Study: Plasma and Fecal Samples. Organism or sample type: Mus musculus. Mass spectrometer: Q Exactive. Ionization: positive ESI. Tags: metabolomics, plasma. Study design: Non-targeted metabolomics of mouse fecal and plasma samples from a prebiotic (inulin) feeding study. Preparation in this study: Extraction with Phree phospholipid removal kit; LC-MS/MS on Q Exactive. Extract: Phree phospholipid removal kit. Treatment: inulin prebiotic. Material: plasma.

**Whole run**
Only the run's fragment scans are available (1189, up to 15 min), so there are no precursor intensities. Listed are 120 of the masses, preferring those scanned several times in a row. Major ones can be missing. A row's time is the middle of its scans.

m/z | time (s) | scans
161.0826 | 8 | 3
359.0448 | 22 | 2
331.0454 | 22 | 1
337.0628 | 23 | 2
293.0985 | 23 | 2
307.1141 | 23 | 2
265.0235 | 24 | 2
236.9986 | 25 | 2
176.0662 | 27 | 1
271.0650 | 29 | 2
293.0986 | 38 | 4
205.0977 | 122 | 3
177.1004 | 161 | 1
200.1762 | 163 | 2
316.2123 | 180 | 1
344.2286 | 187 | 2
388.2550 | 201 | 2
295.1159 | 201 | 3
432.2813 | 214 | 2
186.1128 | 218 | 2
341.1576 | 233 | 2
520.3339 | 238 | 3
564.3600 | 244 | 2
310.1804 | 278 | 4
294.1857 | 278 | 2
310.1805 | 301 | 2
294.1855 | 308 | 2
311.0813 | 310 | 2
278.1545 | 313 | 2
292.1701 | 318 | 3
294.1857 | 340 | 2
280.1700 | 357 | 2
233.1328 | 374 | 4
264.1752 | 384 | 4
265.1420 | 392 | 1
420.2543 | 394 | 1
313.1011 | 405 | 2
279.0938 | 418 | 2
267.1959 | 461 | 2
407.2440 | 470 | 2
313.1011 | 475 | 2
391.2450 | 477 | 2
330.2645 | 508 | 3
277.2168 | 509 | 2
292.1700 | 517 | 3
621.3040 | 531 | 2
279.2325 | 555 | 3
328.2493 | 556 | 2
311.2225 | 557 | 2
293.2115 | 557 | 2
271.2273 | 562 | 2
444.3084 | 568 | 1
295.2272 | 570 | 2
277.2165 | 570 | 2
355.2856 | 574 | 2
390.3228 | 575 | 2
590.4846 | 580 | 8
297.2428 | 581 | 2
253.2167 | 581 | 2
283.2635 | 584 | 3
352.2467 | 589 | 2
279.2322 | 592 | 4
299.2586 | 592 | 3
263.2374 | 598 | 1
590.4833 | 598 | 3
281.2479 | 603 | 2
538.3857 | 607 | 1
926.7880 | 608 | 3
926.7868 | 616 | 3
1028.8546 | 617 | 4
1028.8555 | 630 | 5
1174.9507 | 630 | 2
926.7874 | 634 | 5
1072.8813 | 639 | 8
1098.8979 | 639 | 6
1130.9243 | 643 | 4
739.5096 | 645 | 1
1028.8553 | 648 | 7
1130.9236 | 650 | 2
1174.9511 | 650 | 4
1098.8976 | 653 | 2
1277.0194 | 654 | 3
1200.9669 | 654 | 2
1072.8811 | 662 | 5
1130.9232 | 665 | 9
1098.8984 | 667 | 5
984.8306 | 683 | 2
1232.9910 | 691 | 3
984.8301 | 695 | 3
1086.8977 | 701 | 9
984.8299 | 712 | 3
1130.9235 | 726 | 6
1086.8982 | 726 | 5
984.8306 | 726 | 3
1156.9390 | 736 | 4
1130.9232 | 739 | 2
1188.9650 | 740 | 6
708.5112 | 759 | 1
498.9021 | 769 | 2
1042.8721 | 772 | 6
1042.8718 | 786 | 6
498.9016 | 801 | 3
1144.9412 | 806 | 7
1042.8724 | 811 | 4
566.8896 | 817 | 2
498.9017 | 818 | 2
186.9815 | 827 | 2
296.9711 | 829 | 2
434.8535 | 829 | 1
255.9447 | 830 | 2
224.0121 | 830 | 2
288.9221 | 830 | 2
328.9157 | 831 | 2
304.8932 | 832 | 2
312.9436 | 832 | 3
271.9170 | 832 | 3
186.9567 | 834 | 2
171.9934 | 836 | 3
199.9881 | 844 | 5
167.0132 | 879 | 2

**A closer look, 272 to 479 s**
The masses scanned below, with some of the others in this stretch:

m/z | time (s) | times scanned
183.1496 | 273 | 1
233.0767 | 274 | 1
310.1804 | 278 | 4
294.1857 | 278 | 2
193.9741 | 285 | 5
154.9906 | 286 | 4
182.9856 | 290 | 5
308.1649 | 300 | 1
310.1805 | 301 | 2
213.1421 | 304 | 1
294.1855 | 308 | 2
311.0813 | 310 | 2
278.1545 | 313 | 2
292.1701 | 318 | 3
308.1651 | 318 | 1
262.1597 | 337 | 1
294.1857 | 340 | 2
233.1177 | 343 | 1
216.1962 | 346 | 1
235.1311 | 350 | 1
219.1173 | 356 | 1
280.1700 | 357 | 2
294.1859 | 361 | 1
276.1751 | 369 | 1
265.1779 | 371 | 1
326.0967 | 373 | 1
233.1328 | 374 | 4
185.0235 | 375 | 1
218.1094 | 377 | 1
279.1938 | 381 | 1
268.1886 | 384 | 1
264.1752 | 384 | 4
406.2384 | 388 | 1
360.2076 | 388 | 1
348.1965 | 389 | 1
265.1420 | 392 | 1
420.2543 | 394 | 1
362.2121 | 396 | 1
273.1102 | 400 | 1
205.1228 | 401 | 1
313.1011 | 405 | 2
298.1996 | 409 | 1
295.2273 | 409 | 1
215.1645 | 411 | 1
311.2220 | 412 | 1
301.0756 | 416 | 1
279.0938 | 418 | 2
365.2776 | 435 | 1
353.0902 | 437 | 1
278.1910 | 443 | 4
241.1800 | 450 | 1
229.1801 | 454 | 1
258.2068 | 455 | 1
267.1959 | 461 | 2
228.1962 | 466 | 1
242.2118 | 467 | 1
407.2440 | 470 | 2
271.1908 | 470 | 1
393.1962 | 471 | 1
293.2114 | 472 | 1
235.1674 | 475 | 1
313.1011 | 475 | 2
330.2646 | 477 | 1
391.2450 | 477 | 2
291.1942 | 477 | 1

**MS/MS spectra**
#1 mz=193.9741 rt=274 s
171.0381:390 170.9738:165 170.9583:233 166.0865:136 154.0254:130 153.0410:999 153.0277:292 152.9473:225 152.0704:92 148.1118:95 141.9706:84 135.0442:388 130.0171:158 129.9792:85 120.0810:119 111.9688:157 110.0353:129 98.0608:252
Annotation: No annotation.

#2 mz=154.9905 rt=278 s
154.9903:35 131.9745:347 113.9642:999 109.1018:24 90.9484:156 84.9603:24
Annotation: Reads as inorganic or metal-containing ion.

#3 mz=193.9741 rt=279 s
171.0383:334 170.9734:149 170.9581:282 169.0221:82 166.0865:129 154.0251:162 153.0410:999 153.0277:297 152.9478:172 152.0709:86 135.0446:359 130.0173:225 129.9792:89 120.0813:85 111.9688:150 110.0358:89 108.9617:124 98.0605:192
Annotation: No annotation.

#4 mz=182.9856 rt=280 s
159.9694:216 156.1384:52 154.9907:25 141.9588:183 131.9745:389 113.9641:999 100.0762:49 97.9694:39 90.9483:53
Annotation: Reads as inorganic or metal-containing ion.

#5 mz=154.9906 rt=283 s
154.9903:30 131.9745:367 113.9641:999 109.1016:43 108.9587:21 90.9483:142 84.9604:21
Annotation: Reads as iron adduct ion (FeC4H7N2O+).

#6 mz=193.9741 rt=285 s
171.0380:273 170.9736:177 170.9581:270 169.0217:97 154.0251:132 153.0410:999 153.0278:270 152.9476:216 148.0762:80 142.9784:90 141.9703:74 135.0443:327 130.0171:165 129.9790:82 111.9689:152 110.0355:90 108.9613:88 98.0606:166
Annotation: No confident match or formula.

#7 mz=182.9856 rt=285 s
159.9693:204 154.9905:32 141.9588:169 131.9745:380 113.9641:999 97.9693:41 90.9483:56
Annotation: Reads as inorganic or metal-containing ion.

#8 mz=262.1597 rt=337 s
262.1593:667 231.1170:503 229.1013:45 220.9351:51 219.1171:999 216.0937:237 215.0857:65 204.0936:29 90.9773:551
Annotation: Ion formula C19H20N+; adduct and structure open.
Peaks: 262.1593 C19H20N+ (precursor) | 231.1170 C18H15+ | 219.1171 C17H15+ | 216.0937 C17H12+•

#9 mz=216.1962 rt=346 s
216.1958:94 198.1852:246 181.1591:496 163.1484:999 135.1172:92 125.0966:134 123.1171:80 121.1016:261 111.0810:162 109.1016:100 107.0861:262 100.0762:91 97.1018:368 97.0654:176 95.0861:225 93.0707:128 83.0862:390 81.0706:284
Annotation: Ion formula C12H26NO2+; adduct and structure open.
Peaks: 216.1958 C12H26NO2+ (precursor) | 198.1852 C12H24NO+ | 181.1591 C12H21O+ | 163.1484 C12H19+ | 135.1172 C10H15+ | 123.1171 C9H15+ | 121.1016 C9H13+ | 111.0810 C7H11O+ | 109.1016 C8H13+ | 107.0861 C8H11+ | 100.0762 C5H10NO+ | 97.1018 C7H13+ | 97.0654 C6H9O+ | 95.0861 C7H11+ | 93.0707 C7H9+ | 83.0862 C6H11+ | 81.0706 C6H9+

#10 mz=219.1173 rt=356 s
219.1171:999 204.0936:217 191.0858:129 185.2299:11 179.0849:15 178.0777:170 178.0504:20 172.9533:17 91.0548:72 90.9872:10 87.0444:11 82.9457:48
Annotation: Ion formula C17H15+; adduct and structure open.
Peaks: 219.1171 C17H15+ (precursor) | 204.0936 C16H12+• | 191.0858 C15H11+ | 178.0777 C14H10+• | 91.0548 C7H7+

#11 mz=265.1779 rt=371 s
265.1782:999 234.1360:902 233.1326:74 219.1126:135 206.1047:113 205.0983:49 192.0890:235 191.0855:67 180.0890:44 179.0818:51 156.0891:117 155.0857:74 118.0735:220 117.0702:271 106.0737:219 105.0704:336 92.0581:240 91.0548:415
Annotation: Ion formula probably C19H22N+. What was isolated is the M+1 isotope of that ion.

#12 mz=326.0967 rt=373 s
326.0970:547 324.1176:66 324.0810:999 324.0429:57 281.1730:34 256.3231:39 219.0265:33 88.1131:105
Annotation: Tentative formulas, best first: C17H16N3O2S+ 0.25.

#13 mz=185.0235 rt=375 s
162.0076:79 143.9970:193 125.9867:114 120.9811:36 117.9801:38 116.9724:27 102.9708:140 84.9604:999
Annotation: Reads as calcium adduct ion (CaC5H9N2O3+).

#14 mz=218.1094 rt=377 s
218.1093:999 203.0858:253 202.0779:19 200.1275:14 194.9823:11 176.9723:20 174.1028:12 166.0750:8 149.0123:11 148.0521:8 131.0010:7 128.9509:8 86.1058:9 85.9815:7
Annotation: Tentative formulas, best first: C12H13FN3+ 0.16.

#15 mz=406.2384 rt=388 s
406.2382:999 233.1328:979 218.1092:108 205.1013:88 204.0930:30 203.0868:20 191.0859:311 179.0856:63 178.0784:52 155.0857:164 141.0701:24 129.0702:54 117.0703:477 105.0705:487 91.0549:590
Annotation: Ion formula C26H32NO3+; adduct and structure open. Class: Dibenzocycloheptenes.
Peaks: 406.2382 C26H32NO3+ (precursor) | 233.1328 C18H17+ | 218.1092 C17H14+• | 205.1013 C16H13+ | 191.0859 C15H11+ | 179.0856 C14H11+ | 155.0857 C12H11+ | 129.0702 C10H9+ | 117.0703 C9H9+ | 105.0705 C8H9+ | 91.0549 C7H7+

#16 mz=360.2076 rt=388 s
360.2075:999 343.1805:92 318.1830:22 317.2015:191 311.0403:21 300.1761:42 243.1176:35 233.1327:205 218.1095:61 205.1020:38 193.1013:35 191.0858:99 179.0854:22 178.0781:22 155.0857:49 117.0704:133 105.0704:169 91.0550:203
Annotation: C23H26N3O+; most likely C23H25N3O as [M+H]+. No structure assigned. Class: Dibenzocycloheptenes.
Peaks: 360.2075 C23H26N3O+ (precursor) | 343.1805 C23H23N2O+ | 317.2015 C22H25N2+ | 300.1761 C22H22N+ | 243.1176 C19H15+ | 233.1327 C18H17+ | 218.1095 C17H14+• | 205.1020 C16H13+ | 193.1013 C15H13+ | 191.0858 C15H11+ | 179.0854 C14H11+ | 178.0781 C14H10+• | 155.0857 C12H11+ | 117.0704 C9H9+ | 105.0704 C8H9+ | 91.0550 C7H7+

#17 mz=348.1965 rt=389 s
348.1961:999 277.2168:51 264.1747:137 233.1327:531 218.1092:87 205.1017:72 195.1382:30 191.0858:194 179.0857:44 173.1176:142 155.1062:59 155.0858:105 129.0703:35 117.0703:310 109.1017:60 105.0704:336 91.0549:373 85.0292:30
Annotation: C23H26NO2+; most likely C23H25NO2 as [M+H]+. No structure assigned. Class: Dibenzocycloheptenes.
Candidates for C23H25NO2 [M+H]+, with the chance of each: O=C(O)C1CCCN1CCC=C1c2ccccc2CCc2ccccc21, p=0.27 | none of these, p=0.73
Peaks: 348.1961 C23H26NO2+ (precursor) | 264.1747 C19H22N+ | 233.1327 C18H17+ | 218.1092 C17H14+• | 205.1017 C16H13+ | 195.1382 C12H19O2+ | 191.0858 C15H11+ | 179.0857 C14H11+ | 155.1062 C9H15O2+ | 155.0858 C12H11+ | 129.0703 C10H9+ | 117.0703 C9H9+ | 109.1017 C8H13+ | 105.0704 C8H9+ | 91.0549 C7H7+ | 85.0292 C4H5O2+

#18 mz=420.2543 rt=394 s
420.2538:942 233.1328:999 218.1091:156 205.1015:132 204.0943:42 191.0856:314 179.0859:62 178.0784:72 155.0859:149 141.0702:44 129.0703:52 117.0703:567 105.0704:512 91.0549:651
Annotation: Ion formula C27H34NO3+; adduct and structure open.
Peaks: 420.2538 C27H34NO3+ (precursor) | 233.1328 C18H17+ | 218.1091 C17H14+• | 205.1015 C16H13+ | 191.0856 C15H11+ | 179.0859 C14H11+ | 155.0859 C12H11+ | 141.0702 C11H9+ | 129.0703 C10H9+ | 117.0703 C9H9+ | 105.0704 C8H9+ | 91.0549 C7H7+

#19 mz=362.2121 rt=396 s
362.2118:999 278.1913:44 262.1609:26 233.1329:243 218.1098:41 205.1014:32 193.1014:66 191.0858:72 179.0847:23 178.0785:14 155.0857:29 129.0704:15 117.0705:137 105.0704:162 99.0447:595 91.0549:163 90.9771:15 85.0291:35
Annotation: Ion formula C24H28NO2+; adduct and structure open. Class: Dibenzocycloheptenes.
Peaks: 362.2118 C24H28NO2+ (precursor) | 278.1913 C20H24N+ | 262.1609 C19H20N+ | 233.1329 C18H17+ | 205.1014 C16H13+ | 193.1014 C15H13+ | 191.0858 C15H11+ | 155.0857 C12H11+ | 117.0705 C9H9+ | 105.0704 C8H9+ | 99.0447 C5H7O2+ | 91.0549 C7H7+ | 85.0291 C4H5O2+

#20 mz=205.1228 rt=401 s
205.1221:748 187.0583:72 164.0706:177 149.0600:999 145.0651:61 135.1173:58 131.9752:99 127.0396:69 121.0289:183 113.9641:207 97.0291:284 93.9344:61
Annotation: Ion formula C13H17O2+; adduct and structure open. May be an in-source fragment.
Peaks: 205.1221 C13H17O2+ (precursor) | 149.0600 C9H9O2+ | 145.0651 C10H9O+ | 135.1173 C10H15+ | 121.0289 C7H5O2+ | 97.0291 C5H5O2+

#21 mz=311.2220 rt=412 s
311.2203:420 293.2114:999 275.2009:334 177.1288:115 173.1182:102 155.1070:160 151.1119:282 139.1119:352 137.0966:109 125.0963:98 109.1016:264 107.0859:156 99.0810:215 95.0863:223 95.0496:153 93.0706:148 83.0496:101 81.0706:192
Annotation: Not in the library, but it fragments like FA 18:2;O offset by +13.9793 = +O -H2. So [M+H]+ of C18H30O4. The formula is firmer than the structure.
Peaks: 311.2203 C18H31O4+ (precursor) | 293.2114 C18H29O3+ | 275.2009 C18H27O2+ | 177.1288 C12H17O+ | 151.1119 C10H15O+ | 139.1119 C9H15O+ | 137.0966 C9H13O+ | 109.1016 C8H13+ | 107.0859 C8H11+ | 99.0810 C6H11O+ | 95.0863 C7H11+ | 95.0496 C6H7O+ | 93.0706 C7H9+ | 81.0706 C6H9+

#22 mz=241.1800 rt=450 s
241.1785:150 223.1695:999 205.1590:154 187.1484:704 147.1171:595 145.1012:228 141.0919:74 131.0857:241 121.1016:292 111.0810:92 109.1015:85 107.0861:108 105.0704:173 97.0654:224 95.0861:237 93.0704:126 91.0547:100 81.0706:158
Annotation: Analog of FA 18:2;O; mass difference -56.0626, -C4H8. That gives C14H24O3 ([M+H]+). Most simply C4H8 fewer (shorter chain), position undetermined. Treat the relationship as a lead only.
Peaks: 241.1785 C14H25O3+ (precursor) | 223.1695 C14H23O2+ | 205.1590 C14H21O+ | 187.1484 C14H19+ | 147.1171 C11H15+ | 145.1012 C11H13+ | 141.0919 C8H13O2+ | 131.0857 C10H11+ | 121.1016 C9H13+ | 111.0810 C7H11O+ | 109.1015 C8H13+ | 107.0861 C8H11+ | 105.0704 C8H9+ | 97.0654 C6H9O+ | 95.0861 C7H11+ | 93.0704 C7H9+ | 91.0547 C7H7+ | 81.0706 C6H9+

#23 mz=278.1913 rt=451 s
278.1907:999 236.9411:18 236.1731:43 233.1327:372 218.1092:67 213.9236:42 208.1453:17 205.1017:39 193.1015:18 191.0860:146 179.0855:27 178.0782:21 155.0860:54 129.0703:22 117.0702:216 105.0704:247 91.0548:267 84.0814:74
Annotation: Ion formula C20H24N+; adduct and structure open.
Peaks: 278.1907 C20H24N+ (precursor) | 233.1327 C18H17+ | 218.1092 C17H14+• | 205.1017 C16H13+ | 193.1015 C15H13+ | 191.0860 C15H11+ | 179.0855 C14H11+ | 155.0860 C12H11+ | 129.0703 C10H9+ | 117.0702 C9H9+ | 105.0704 C8H9+ | 91.0548 C7H7+ | 84.0814 C5H10N+

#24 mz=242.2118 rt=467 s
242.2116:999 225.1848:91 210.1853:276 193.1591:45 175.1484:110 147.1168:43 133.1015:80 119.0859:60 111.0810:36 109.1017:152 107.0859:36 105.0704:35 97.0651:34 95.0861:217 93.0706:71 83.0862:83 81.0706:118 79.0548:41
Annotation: Ion formula C14H28NO2+; adduct and structure open.
Peaks: 242.2116 C14H28NO2+ (precursor) | 225.1848 C14H25O2+ | 210.1853 C13H24NO+ | 193.1591 C13H21O+ | 175.1484 C13H19+ | 147.1168 C11H15+ | 133.1015 C10H13+ | 119.0859 C9H11+ | 111.0810 C7H11O+ | 109.1017 C8H13+ | 107.0859 C8H11+ | 105.0704 C8H9+ | 97.0651 C6H9O+ | 95.0861 C7H11+ | 93.0706 C7H9+ | 83.0862 C6H11+ | 81.0706 C6H9+ | 79.0548 C6H7+

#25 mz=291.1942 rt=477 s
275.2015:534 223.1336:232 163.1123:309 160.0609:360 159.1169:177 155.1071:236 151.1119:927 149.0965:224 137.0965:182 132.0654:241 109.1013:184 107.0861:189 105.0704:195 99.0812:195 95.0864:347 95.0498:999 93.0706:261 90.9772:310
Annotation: Ion formula C18H27O3+; adduct and structure open.
Peaks: 223.1336 C13H19O3+ | 163.1123 C11H15O+ | 159.1169 C12H15+ | 155.1071 C9H15O2+ | 151.1119 C10H15O+ | 149.0965 C10H13O+ | 137.0965 C9H13O+ | 109.1013 C8H13+ | 107.0861 C8H11+ | 105.0704 C8H9+ | 99.0812 C6H11O+ | 95.0864 C7H11+ | 95.0498 C6H7O+ | 93.0706 C7H9+

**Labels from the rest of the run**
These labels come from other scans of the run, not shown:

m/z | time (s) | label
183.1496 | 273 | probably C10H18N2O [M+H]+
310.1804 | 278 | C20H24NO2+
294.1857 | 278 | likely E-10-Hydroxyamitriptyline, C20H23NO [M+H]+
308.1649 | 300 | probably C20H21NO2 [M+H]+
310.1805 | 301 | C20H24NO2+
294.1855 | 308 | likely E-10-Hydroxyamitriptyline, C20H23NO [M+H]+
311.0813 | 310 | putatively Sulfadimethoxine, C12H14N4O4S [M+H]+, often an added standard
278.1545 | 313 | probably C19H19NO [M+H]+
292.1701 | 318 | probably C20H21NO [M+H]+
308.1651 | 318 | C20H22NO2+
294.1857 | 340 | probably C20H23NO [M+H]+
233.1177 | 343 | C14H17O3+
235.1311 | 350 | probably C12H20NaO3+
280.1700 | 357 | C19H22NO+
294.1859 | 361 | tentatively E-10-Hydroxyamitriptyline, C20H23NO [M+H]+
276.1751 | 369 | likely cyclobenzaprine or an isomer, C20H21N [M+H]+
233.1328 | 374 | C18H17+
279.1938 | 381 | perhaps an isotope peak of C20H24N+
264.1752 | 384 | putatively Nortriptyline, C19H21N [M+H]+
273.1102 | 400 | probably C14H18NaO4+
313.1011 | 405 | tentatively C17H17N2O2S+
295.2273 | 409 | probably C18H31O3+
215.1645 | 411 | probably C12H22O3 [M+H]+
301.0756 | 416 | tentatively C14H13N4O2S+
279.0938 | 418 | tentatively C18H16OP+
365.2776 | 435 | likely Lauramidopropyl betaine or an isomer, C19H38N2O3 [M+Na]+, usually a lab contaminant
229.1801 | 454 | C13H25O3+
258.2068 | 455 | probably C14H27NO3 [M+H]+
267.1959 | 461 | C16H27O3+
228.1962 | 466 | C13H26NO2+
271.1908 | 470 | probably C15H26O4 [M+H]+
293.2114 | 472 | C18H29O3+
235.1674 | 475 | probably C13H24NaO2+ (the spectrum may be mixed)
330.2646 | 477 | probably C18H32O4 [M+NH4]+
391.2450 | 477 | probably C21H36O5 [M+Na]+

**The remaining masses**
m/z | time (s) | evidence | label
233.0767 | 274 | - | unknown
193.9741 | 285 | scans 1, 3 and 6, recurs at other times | unknown (perhaps background, or a peak's tail)
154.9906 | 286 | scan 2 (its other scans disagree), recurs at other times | probably an inorganic or metal-containing ion (perhaps background, or a peak's tail)
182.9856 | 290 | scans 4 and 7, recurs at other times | probably an inorganic or metal-containing ion (perhaps background, or a peak's tail)
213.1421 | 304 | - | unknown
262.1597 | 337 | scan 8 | C19H20N+
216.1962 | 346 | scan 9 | C12H26NO2+
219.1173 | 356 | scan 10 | C17H15+
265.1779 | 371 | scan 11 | perhaps an isotope peak of C19H22N+
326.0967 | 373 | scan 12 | unknown
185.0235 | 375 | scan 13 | probably a calcium adduct ion
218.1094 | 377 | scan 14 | unknown
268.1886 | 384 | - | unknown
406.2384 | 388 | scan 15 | C26H32NO3+
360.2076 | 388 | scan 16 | probably C23H25N3O [M+H]+
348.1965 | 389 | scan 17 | probably C23H25NO2 [M+H]+
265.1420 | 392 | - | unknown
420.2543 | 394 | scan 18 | C27H34NO3+
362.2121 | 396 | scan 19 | C24H28NO2+
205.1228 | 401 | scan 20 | C13H17O2+
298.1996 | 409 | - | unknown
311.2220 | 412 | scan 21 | probably C18H30O4 [M+H]+
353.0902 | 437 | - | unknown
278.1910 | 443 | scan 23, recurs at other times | C20H24N+ (perhaps background, or a peak's tail)
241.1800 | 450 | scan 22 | probably C14H24O3 [M+H]+
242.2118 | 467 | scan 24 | C14H28NO2+
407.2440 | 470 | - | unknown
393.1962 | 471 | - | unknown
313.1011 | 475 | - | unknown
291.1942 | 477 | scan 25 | C18H27O3+